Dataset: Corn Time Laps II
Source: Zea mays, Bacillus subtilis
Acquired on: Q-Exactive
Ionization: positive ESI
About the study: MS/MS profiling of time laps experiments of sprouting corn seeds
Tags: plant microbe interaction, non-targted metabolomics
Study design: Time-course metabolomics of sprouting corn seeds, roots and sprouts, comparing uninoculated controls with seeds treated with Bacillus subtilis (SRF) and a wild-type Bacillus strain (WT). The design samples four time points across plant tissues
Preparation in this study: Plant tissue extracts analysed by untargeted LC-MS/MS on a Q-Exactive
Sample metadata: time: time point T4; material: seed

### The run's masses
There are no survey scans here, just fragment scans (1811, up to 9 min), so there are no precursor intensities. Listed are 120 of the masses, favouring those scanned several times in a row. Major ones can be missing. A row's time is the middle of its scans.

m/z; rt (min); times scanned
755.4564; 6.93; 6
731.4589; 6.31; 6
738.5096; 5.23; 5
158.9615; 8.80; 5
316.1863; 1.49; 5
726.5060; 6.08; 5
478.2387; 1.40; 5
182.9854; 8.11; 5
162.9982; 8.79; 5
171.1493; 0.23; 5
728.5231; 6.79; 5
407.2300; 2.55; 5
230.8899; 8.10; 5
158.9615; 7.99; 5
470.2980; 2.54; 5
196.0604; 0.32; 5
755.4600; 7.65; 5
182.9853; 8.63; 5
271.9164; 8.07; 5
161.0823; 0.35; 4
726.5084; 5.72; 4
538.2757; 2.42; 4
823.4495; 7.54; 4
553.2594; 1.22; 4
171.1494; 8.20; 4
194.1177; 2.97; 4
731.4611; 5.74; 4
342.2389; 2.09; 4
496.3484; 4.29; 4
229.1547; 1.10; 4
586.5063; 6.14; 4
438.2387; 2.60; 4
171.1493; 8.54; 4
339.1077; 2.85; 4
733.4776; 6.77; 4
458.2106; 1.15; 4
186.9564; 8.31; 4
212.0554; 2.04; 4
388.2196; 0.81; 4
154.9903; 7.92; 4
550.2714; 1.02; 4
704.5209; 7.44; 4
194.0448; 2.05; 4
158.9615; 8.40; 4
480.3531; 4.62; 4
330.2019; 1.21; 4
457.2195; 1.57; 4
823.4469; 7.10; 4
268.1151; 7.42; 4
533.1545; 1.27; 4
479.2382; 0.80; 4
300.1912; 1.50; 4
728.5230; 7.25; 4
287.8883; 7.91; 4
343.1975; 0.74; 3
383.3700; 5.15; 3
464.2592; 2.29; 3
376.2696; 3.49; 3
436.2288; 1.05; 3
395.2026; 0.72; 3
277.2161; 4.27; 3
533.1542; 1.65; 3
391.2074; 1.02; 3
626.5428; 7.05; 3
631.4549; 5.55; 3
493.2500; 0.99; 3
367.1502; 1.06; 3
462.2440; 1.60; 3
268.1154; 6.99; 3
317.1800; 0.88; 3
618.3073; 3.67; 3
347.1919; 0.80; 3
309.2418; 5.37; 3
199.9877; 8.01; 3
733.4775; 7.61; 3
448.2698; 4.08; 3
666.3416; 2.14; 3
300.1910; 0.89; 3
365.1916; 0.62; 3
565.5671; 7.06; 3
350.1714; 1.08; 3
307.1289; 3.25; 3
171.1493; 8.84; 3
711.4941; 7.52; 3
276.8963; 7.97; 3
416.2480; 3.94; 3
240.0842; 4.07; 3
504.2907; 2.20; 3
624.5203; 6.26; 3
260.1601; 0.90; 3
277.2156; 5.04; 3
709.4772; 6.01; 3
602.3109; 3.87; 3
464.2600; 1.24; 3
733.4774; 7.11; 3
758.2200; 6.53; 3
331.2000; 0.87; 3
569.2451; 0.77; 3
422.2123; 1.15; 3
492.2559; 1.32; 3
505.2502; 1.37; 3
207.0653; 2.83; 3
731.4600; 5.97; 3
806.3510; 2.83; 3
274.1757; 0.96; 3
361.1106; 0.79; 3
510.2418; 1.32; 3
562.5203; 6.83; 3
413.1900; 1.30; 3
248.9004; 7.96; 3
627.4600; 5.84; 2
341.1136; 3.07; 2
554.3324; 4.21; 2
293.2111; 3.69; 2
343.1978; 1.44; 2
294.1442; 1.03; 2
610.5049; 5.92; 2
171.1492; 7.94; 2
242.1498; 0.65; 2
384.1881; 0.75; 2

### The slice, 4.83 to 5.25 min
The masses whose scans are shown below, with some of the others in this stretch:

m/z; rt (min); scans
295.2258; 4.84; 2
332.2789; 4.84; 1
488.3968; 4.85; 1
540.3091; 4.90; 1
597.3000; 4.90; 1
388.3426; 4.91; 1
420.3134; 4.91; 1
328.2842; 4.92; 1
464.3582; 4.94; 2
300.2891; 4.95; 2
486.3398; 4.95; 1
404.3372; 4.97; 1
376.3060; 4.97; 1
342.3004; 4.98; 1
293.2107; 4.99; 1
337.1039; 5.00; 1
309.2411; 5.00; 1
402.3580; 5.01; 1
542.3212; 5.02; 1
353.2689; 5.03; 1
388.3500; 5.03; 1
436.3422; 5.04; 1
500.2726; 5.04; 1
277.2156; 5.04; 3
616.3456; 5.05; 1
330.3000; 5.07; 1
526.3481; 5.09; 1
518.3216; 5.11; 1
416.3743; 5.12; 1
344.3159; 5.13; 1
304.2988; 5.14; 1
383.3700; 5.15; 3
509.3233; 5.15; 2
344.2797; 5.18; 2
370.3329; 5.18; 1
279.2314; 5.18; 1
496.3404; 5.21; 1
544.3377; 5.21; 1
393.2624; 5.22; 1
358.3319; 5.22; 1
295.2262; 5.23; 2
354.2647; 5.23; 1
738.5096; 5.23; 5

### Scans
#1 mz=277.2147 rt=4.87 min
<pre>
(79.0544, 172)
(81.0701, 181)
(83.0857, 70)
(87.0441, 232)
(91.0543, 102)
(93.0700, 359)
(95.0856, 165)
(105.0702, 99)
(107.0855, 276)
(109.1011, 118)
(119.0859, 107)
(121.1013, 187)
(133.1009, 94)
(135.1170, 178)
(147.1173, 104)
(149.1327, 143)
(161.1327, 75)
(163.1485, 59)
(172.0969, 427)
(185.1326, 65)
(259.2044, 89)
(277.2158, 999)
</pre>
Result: Composition C18H29O2+; not identified further. Estimated probability 1.00.
Peaks: 277.2158 precursor; 259.2044 C18H27O+; 163.1485 C12H19+; 161.1327 C12H17+; 149.1327 C11H17+; 147.1173 C11H15+; 135.1170 C10H15+; 133.1009 C10H13+; 121.1013 C9H13+; 119.0859 C9H11+; 109.1011 C8H13+; 107.0855 C8H11+; 105.0702 C8H9+; 95.0856 C7H11+; 93.0700 C7H9+; 91.0543 C7H7+; 87.0441 C4H7O2+; 83.0857 C6H11+; 81.0701 C6H9+; 79.0544 C6H7+

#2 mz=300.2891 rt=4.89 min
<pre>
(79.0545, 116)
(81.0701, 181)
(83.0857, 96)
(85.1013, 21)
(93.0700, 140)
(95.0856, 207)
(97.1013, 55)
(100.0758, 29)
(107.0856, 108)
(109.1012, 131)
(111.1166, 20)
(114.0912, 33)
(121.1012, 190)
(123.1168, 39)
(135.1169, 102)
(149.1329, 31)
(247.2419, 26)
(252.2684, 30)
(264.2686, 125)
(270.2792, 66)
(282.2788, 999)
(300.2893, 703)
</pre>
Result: Composition C18H38NO2+; not identified further. Estimated probability 1.00.
Peaks: 300.2893 precursor; 282.2788 C18H36NO+; 270.2792 C17H36NO+; 264.2686 C18H34N+; 135.1169 C10H15+; 121.1012 C9H13+; 109.1012 C8H13+; 107.0856 C8H11+; 97.1013 C7H13+; 95.0856 C7H11+; 93.0700 C7H9+; 83.0857 C6H11+; 81.0701 C6H9+; 79.0545 C6H7+

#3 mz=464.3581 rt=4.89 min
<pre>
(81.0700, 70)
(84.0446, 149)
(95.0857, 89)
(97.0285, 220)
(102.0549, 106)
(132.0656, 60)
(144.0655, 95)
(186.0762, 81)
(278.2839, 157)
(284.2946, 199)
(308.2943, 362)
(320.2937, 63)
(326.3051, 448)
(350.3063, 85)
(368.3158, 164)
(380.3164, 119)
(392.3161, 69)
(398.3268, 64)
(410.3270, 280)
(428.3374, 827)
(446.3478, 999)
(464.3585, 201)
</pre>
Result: Likely formula C24H49NO7 ([M+H]+, ion C24H50NO7+). Estimated probability 0.99.
Peaks: 464.3585 precursor; 446.3478 C24H48NO6+; 428.3374 C24H46NO5+; 410.3270 C24H44NO4+; 398.3268 C23H44NO4+; 392.3161 C24H42NO3+; 380.3164 C23H42NO3+; 368.3158 C22H42NO3+; 350.3063 C22H40NO2+; 326.3051 C20H40NO2+; 320.2937 C21H38NO+; 284.2946 C18H38NO+; 186.0762 C8H12NO4+; 144.0655 C6H10NO3+; 132.0656 C5H10NO3+; 102.0549 C4H8NO2+; 97.0285 C5H5O2+; 95.0857 C7H11+; 84.0446 C4H6NO+; 81.0700 C6H9+

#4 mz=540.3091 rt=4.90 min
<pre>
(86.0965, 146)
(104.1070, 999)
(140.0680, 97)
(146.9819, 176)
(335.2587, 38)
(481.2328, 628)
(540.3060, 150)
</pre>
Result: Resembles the [M+Na]+ spectrum of LPC 18:1 (m/z 544.3374); the precursor differs by -H4. That gives C26H48NO7P ([M+Na]+). Probably four fewer hydrogens (two more double bonds or rings); the site is not known.
Peaks: 540.3060 precursor; 481.2328 C23H39NaO7P+; 335.2587 C21H35O3+; 146.9819 C2H5NaO4P+; 104.1070 C5H14NO+; 86.0965 C5H12N+

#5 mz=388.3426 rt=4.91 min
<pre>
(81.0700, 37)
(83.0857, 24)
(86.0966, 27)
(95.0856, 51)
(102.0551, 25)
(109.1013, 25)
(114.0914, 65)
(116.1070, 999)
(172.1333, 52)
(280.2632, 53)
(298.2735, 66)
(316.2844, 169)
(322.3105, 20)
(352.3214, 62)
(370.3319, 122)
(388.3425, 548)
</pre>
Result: Ion formula probably C22H46NO4+. Estimated probability 0.57.
Peaks: 388.3425 precursor; 370.3319 C22H44NO3+; 352.3214 C22H42NO2+; 316.2844 C18H38NO3+; 298.2735 C18H36NO2+; 172.1333 C9H18NO2+; 116.1070 C6H14NO+; 114.0914 C6H12NO+; 95.0856 C7H11+

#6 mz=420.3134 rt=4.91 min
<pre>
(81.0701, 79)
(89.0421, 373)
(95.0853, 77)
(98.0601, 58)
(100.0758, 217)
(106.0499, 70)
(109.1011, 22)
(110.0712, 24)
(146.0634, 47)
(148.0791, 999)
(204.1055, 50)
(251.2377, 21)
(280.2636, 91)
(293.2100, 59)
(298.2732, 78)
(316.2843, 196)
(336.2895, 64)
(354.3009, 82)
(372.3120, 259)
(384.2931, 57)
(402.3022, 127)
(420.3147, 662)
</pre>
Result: Likely formula C22H45NO4S ([M+H]+, ion C22H46NO4S+). Estimated probability 0.94.
Peaks: 420.3147 precursor; 402.3022 C22H44NO3S+; 384.2931 C22H42NO2S+; 372.3120 C21H42NO4+; 354.3009 C21H40NO3+; 336.2895 C21H38NO2+; 316.2843 C18H38NO3+; 298.2732 C18H36NO2+; 280.2636 C18H34NO+; 204.1055 C9H18NO2S+; 148.0791 C6H14NOS+; 146.0634 C6H12NOS+; 106.0499 C3H8NO3+; 100.0758 C5H10NO+; 98.0601 C5H8NO+; 95.0853 C7H11+; 89.0421 C4H9S+; 81.0701 C6H9+

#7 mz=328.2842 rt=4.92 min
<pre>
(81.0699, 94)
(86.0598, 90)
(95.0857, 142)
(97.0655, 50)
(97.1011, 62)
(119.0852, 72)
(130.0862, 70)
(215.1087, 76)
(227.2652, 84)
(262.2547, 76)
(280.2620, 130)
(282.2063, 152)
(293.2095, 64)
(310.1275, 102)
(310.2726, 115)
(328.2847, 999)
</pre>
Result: Composition C19H38NO3+; not identified further. Estimated probability 0.92.
Peaks: 328.2847 precursor; 310.2726 C19H36NO2+; 280.2620 C18H34NO+; 130.0862 C6H12NO2+; 119.0852 C9H11+; 97.1011 C7H13+; 97.0655 C6H9O+; 95.0857 C7H11+; 86.0598 C4H8NO+; 81.0699 C6H9+

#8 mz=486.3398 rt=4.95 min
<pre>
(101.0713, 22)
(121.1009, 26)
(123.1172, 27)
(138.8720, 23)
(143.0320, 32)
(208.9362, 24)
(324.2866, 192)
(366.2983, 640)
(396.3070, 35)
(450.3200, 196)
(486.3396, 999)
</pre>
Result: Appears at about the same time as scan 3, and together they fit one molecule, C24H49NO7, as [M+H]+ there and [M+Na]+ here. So this ion is probably C24H49NNaO7+.
Peaks: 486.3396 precursor; 396.3070 C21H43NNaO4+; 324.2866 C18H39NNaO2+; 143.0320 C4H8NaO4+; 123.1172 C9H15+; 121.1009 C9H13+

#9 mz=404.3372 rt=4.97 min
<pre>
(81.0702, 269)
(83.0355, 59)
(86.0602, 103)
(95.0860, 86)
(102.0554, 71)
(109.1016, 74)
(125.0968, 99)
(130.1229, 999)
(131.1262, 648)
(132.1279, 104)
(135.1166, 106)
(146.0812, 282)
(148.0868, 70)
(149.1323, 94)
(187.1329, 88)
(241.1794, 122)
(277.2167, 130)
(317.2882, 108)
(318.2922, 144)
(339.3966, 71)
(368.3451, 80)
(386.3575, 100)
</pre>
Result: Ion formula probably C22H46NO5+. Estimated probability 0.51.
Peaks: 187.1329 C10H19O3+; 149.1323 C11H17+; 146.0812 C6H12NO3+; 135.1166 C10H15+; 130.1229 C7H16NO+; 125.0968 C8H13O+; 109.1016 C8H13+; 102.0554 C4H8NO2+; 95.0860 C7H11+; 86.0602 C4H8NO+; 81.0702 C6H9+

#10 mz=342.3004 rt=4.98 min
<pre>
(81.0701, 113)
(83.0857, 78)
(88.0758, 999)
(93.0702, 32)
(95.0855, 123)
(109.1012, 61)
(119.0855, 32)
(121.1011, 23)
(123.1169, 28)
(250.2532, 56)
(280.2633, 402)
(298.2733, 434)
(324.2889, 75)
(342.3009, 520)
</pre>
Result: Composition C20H40NO3+; not identified further. Estimated probability 0.97.
Peaks: 342.3009 precursor; 324.2889 C20H38NO2+; 298.2733 C18H36NO2+; 280.2633 C18H34NO+; 250.2532 C17H32N+; 109.1012 C8H13+; 95.0855 C7H11+; 88.0758 C4H10NO+; 83.0857 C6H11+; 81.0701 C6H9+

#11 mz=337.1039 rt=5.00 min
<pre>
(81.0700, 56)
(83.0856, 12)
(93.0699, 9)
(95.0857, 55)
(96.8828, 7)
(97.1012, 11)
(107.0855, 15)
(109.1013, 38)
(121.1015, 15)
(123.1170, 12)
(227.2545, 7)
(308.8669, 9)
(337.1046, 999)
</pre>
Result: Likely formula C18H18O5 ([M+Na]+, ion C18H18NaO5+). Estimated probability 0.78.
Peaks: 337.1046 precursor; 121.1015 C9H13+; 109.1013 C8H13+; 107.0855 C8H11+; 97.1012 C7H13+; 95.0857 C7H11+; 93.0699 C7H9+; 83.0856 C6H11+; 81.0700 C6H9+

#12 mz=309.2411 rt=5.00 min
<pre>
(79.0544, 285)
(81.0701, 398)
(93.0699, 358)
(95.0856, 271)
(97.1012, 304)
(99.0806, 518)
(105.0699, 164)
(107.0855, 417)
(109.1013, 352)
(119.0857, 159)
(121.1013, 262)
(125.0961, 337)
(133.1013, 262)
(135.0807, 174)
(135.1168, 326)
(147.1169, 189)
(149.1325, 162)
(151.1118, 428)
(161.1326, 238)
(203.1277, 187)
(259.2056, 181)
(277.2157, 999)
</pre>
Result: Likely the lipid FA 18:3;O methyl ester (C19H32O3, [M+H]+). Estimated probability 0.74.
Peaks: 277.2157 C18H29O2+; 259.2056 C18H27O+; 161.1326 C12H17+; 151.1118 C10H15O+; 149.1325 C11H17+; 147.1169 C11H15+; 135.1168 C10H15+; 135.0807 C9H11O+; 133.1013 C10H13+; 125.0961 C8H13O+; 121.1013 C9H13+; 119.0857 C9H11+; 109.1013 C8H13+; 107.0855 C8H11+; 105.0699 C8H9+; 99.0806 C6H11O+; 97.1012 C7H13+; 95.0856 C7H11+; 93.0699 C7H9+; 81.0701 C6H9+; 79.0544 C6H7+

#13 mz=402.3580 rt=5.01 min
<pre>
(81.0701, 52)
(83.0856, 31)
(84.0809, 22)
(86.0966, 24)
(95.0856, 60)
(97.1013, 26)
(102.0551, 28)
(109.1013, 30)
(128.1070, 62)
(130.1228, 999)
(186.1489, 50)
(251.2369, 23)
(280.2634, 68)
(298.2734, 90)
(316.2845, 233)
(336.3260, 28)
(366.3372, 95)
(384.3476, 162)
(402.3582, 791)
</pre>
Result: Likely formula C23H47NO4 ([M+H]+, ion C23H48NO4+). Estimated probability 0.87.
Peaks: 402.3582 precursor; 384.3476 C23H46NO3+; 366.3372 C23H44NO2+; 316.2845 C18H38NO3+; 298.2734 C18H36NO2+; 186.1489 C10H20NO2+; 130.1228 C7H16NO+; 128.1070 C7H14NO+; 95.0856 C7H11+; 81.0701 C6H9+

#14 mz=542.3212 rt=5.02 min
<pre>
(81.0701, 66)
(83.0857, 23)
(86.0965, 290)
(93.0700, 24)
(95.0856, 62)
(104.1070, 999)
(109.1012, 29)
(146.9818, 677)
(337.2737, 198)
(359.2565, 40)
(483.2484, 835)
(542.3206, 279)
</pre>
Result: Likely formula C26H50NO7P ([M+Na]+, ion C26H50NNaO7P+). Estimated probability 0.98.
Peaks: 542.3206 precursor; 483.2484 C23H41NaO7P+; 337.2737 C21H37O3+; 146.9818 C2H5NaO4P+; 104.1070 C5H14NO+; 95.0856 C7H11+; 86.0965 C5H12N+; 81.0701 C6H9+

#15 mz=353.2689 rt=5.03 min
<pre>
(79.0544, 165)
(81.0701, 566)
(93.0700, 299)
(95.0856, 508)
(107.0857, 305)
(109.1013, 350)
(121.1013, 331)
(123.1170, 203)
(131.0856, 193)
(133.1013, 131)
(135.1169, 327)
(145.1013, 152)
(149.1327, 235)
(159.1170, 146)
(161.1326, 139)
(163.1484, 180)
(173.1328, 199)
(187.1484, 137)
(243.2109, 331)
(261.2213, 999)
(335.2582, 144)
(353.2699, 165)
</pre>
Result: Composition C21H37O4+; not identified further. Estimated probability 1.00. Class: Fatty Acyls.
Peaks: 353.2699 precursor; 335.2582 C21H35O3+; 261.2213 C18H29O+; 243.2109 C18H27+; 187.1484 C14H19+; 173.1328 C13H17+; 163.1484 C12H19+; 161.1326 C12H17+; 159.1170 C12H15+; 149.1327 C11H17+; 145.1013 C11H13+; 135.1169 C10H15+; 133.1013 C10H13+; 131.0856 C10H11+; 123.1170 C9H15+; 121.1013 C9H13+; 109.1013 C8H13+; 107.0857 C8H11+; 95.0856 C7H11+; 93.0700 C7H9+; 81.0701 C6H9+; 79.0544 C6H7+

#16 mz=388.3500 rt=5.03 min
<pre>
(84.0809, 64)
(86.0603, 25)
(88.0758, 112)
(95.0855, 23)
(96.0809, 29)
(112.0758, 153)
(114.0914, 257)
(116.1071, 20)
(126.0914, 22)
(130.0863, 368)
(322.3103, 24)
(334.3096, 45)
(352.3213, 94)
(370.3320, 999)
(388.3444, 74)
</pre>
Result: Low-mass fragments fit 88.0758 C4H10NO+, 84.0809 C5H10N+.

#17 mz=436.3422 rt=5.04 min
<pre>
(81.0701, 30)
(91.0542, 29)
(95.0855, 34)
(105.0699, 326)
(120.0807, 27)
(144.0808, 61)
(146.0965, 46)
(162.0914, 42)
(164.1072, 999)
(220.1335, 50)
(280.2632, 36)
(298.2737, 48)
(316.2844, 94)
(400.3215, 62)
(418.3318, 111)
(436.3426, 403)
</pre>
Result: Likely formula C26H45NO4 ([M+H]+, ion C26H46NO4+). Estimated probability 0.74.
Peaks: 436.3426 precursor; 418.3318 C26H44NO3+; 400.3215 C26H42NO2+; 316.2844 C18H38NO3+; 298.2737 C18H36NO2+; 220.1335 C13H18NO2+; 164.1072 C10H14NO+; 162.0914 C10H12NO+; 146.0965 C10H12N+; 144.0808 C10H10N+; 105.0699 C8H9+

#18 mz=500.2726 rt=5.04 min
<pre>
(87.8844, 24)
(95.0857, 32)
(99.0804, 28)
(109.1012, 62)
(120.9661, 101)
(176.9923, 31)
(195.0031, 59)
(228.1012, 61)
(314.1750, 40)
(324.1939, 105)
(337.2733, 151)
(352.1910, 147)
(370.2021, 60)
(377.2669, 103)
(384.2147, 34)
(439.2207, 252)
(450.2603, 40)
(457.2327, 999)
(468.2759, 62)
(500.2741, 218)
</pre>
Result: Likely the lipid LPE 18:2 (C23H44NO7P, [M+Na]+). This scan alone may not settle the call. Estimated probability 0.77.
Peaks: 500.2741 precursor; 457.2327 C21H39NaO7P+; 439.2207 C21H37NaO6P+; 377.2669 C21H38NaO4+; 324.1939 C14H31NO5P+; 228.1012 C14H14NO2+; 195.0031 C3H9NaO6P+; 109.1012 C8H13+

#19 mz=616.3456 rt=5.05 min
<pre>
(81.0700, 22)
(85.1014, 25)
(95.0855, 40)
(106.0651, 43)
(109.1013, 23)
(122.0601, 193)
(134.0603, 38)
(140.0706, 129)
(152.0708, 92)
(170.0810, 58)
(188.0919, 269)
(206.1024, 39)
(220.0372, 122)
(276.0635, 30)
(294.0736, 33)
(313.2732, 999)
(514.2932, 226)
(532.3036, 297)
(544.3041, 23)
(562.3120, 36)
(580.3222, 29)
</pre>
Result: Likely formula C27H54NO12P ([M+H]+, ion C27H55NO12P+). Estimated probability 0.82.
Peaks: 532.3036 C26H47NO8P+; 514.2932 C26H45NO7P+; 313.2732 C19H37O3+; 220.0372 C7H11NO5P+; 188.0919 C8H14NO4+; 170.0810 C8H12NO3+; 152.0708 C8H10NO2+; 140.0706 C7H10NO2+; 122.0601 C7H8NO+; 106.0651 C7H8N+; 95.0855 C7H11+
Chance of each structure for C27H54NO12P [M+H]+: CCCCCCCCCCCCCCCC(=O)OCC(O)COP(=O)(O)OCCNCC1(O)OCC(O)C(O)C1O (34%); CCCCCCCCCCCCCCCC(=O)OC(CO)COP(=O)(O)OCCNCC1(O)OCC(O)C(O)C1O (12%); something else (54%)

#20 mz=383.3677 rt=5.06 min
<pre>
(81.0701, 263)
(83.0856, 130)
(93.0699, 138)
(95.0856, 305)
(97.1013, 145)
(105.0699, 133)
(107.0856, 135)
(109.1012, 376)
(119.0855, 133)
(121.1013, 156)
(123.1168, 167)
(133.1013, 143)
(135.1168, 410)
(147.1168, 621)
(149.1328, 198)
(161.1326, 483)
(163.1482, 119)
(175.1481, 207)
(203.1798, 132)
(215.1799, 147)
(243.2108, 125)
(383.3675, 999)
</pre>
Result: Composition C28H47+; not identified further. Estimated probability 1.00.
Peaks: 383.3675 precursor; 243.2108 C18H27+; 215.1799 C16H23+; 203.1798 C15H23+; 175.1481 C13H19+; 163.1482 C12H19+; 161.1326 C12H17+; 149.1328 C11H17+; 147.1168 C11H15+; 135.1168 C10H15+; 133.1013 C10H13+; 123.1168 C9H15+; 121.1013 C9H13+; 119.0855 C9H11+; 109.1012 C8H13+; 107.0856 C8H11+; 105.0699 C8H9+; 97.1013 C7H13+; 95.0856 C7H11+; 93.0699 C7H9+; 83.0856 C6H11+; 81.0701 C6H9+
Chance of each structure: Campesterol, CC(C)C(C)CCC(C)C1CCC2C3CC=C4CC(O)CCC4(C)C3CCC12C as [M+H-H2O]+ (26%); 6alpha-hydroxycampestanol, CC(C)C(C)CCC(C)C1CCC2C3CC(O)C4CC(O)CCC4(C)C3CCC12C as [M+H-2H2O]+ (4%); something else (70%)

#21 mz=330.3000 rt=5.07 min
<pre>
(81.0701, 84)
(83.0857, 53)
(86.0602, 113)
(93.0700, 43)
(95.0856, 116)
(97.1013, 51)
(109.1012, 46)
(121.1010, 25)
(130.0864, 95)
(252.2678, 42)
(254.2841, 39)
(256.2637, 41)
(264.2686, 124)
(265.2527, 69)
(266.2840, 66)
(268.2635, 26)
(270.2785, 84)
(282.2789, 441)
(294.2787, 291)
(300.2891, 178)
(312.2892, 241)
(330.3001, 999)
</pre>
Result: Composition C19H40NO3+; not identified further. Estimated probability 0.99.
Peaks: 330.3001 precursor; 312.2892 C19H38NO2+; 300.2891 C18H38NO2+; 294.2787 C19H36NO+; 282.2789 C18H36NO+; 270.2785 C17H36NO+; 268.2635 C17H34NO+; 266.2840 C18H36N+; 265.2527 C18H33O+; 264.2686 C18H34N+; 256.2637 C16H34NO+; 254.2841 C17H36N+; 252.2678 C17H34N+; 130.0864 C6H12NO2+; 121.1010 C9H13+; 109.1012 C8H13+; 97.1013 C7H13+; 95.0856 C7H11+; 93.0700 C7H9+; 86.0602 C4H8NO+; 83.0857 C6H11+; 81.0701 C6H9+

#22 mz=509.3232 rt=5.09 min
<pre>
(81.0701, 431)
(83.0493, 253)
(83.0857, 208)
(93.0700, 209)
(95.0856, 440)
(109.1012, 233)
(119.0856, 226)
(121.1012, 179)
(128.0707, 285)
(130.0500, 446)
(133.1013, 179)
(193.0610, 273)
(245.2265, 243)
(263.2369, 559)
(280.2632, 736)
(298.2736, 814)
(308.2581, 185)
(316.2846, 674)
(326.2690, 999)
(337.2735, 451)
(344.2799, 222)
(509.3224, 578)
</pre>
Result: Low-mass fragments fit 133.1013 C10H13+, 130.0500 C5H8NO3+, 121.1012 C9H13+, 119.0856 C9H11+, 109.1012 C8H13+, 95.0856 C7H11+, 93.0700 C7H9+, 83.0857 C6H11+, 83.0493 C5H7O+, 81.0701 C6H9+. Candidate ion formulas, none certain: C27H45N2O7+ 0.14.

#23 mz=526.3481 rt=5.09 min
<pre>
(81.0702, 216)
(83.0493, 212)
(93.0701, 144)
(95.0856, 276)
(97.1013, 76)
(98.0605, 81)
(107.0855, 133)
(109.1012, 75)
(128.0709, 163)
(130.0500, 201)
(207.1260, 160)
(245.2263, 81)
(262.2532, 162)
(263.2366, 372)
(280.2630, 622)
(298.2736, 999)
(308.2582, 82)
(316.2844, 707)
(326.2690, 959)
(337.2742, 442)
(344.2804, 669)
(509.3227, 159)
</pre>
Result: Neutral losses: NH3 to 509.3227. Candidate ion formulas, none certain: C27H48N3O7+ 0.70. If C27H48N3O7+: assigned product ions: 509.3227 C27H45N2O7+, 344.2804 C19H38NO4+, 337.2742 C21H37O3+, 326.2690 C19H36NO3+, 316.2844 C18H38NO3+, 308.2582 C19H34NO2+, 298.2736 C18H36NO2+, 280.2630 C18H34NO+, 263.2366 C18H31O+, 262.2532 C18H32N+, 245.2263 C18H29+, 130.0500 C5H8NO3+, 128.0709 C6H10NO2+, 109.1012 C8H13+, 107.0855 C8H11+, 98.0605 C5H8NO+, 97.1013 C7H13+, 95.0856 C7H11+, 93.0701 C7H9+, 83.0493 C5H7O+, 81.0702 C6H9+.

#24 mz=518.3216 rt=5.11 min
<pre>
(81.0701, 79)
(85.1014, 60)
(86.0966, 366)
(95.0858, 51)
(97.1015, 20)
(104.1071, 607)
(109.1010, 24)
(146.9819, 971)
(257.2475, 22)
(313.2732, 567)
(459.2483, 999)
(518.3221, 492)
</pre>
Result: Lipid LPC 16:0 (C24H50NO7P, [M+Na]+), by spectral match.
Peaks: 518.3221 precursor; 459.2483 C21H41NaO7P+; 313.2732 C19H37O3+; 146.9819 C2H5NaO4P+; 109.1010 C8H13+; 104.1071 C5H14NO+; 95.0858 C7H11+; 86.0966 C5H12N+; 85.1014 C6H13+; 81.0701 C6H9+

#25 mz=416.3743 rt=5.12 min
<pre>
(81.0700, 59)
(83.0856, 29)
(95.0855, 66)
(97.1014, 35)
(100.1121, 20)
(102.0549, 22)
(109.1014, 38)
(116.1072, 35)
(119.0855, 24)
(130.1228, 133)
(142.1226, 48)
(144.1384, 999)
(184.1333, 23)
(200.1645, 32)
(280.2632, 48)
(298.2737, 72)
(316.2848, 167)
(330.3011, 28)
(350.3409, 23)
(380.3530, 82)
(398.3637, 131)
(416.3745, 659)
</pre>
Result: Likely formula C24H49NO4 ([M+H]+, ion C24H50NO4+). Estimated probability 0.84.
Peaks: 416.3745 precursor; 398.3637 C24H48NO3+; 380.3530 C24H46NO2+; 316.2848 C18H38NO3+; 298.2737 C18H36NO2+; 144.1384 C8H18NO+; 142.1226 C8H16NO+; 130.1228 C7H16NO+; 95.0855 C7H11+; 81.0700 C6H9+

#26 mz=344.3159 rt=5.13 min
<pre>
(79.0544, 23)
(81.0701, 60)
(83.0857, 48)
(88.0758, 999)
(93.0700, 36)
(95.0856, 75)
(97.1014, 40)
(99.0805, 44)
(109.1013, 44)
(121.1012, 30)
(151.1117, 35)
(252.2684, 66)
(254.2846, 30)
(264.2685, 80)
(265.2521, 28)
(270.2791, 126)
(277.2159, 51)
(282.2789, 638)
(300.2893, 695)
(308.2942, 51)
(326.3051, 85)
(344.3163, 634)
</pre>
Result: Composition C20H42NO3+; not identified further. Estimated probability 0.99.
Peaks: 344.3163 precursor; 326.3051 C20H40NO2+; 308.2942 C20H38NO+; 300.2893 C18H38NO2+; 282.2789 C18H36NO+; 270.2791 C17H36NO+; 264.2685 C18H34N+; 252.2684 C17H34N+; 109.1013 C8H13+; 99.0805 C6H11O+; 95.0856 C7H11+; 88.0758 C4H10NO+; 83.0857 C6H11+; 81.0701 C6H9+

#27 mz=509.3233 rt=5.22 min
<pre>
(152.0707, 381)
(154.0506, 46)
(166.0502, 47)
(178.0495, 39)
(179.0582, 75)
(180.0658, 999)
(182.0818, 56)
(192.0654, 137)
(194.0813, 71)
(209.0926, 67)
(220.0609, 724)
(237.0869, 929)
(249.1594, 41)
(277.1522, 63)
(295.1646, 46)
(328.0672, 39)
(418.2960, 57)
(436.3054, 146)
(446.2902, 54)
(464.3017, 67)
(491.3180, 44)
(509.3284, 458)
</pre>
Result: Candidate ion formulas, none certain: C27H45N2O7+ 0.17.

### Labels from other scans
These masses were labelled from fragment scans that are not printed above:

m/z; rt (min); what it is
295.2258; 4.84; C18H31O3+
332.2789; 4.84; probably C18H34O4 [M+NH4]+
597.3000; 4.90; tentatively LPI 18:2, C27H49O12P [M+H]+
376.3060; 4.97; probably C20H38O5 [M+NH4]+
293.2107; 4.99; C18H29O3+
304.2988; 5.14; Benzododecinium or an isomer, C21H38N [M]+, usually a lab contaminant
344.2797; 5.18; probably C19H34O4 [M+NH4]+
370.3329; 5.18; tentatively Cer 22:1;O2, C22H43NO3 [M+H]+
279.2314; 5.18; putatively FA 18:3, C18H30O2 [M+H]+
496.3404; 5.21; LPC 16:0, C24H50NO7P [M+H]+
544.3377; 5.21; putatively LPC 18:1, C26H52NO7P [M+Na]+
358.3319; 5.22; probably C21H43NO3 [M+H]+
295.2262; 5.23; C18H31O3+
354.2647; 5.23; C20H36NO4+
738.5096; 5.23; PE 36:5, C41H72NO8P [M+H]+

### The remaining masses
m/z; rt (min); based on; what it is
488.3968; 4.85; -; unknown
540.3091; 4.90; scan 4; probably C26H48NO7P [M+Na]+
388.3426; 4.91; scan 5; tentatively C22H46NO4+
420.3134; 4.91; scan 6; probably C22H45NO4S [M+H]+
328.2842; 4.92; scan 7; C19H38NO3+
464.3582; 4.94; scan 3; probably C24H49NO7 [M+H]+
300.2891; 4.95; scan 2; C18H38NO2+
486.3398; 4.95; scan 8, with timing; probably [M+Na]+ of the molecule that gives 464.3582 (C24H49NO7)
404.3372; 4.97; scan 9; tentatively C22H46NO5+
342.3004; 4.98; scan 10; C20H40NO3+
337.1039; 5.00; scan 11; probably C18H18O5 [M+Na]+
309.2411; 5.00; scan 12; likely FA 18:3;O methyl ester, C19H32O3 [M+H]+
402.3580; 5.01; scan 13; probably C23H47NO4 [M+H]+
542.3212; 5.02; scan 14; probably C26H50NO7P [M+Na]+
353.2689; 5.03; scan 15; C21H37O4+
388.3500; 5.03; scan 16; unknown
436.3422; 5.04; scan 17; probably C26H45NO4 [M+H]+
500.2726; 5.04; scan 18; likely LPE 18:2, C23H44NO7P [M+Na]+
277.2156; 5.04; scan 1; C18H29O2+
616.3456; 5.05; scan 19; probably C27H54NO12P [M+H]+
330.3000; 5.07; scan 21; C19H40NO3+
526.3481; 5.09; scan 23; unknown
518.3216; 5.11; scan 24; putatively LPC 16:0, C24H50NO7P [M+Na]+
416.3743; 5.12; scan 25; probably C24H49NO4 [M+H]+
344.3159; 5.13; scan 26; C20H42NO3+
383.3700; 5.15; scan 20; C28H47+
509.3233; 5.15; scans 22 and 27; unknown
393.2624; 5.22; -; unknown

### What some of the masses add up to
- At 4.94 min, 2 masses probably come from one molecule, C24H49NO7: 464.3582 [M+H]+ and 486.3398 [M+Na]+.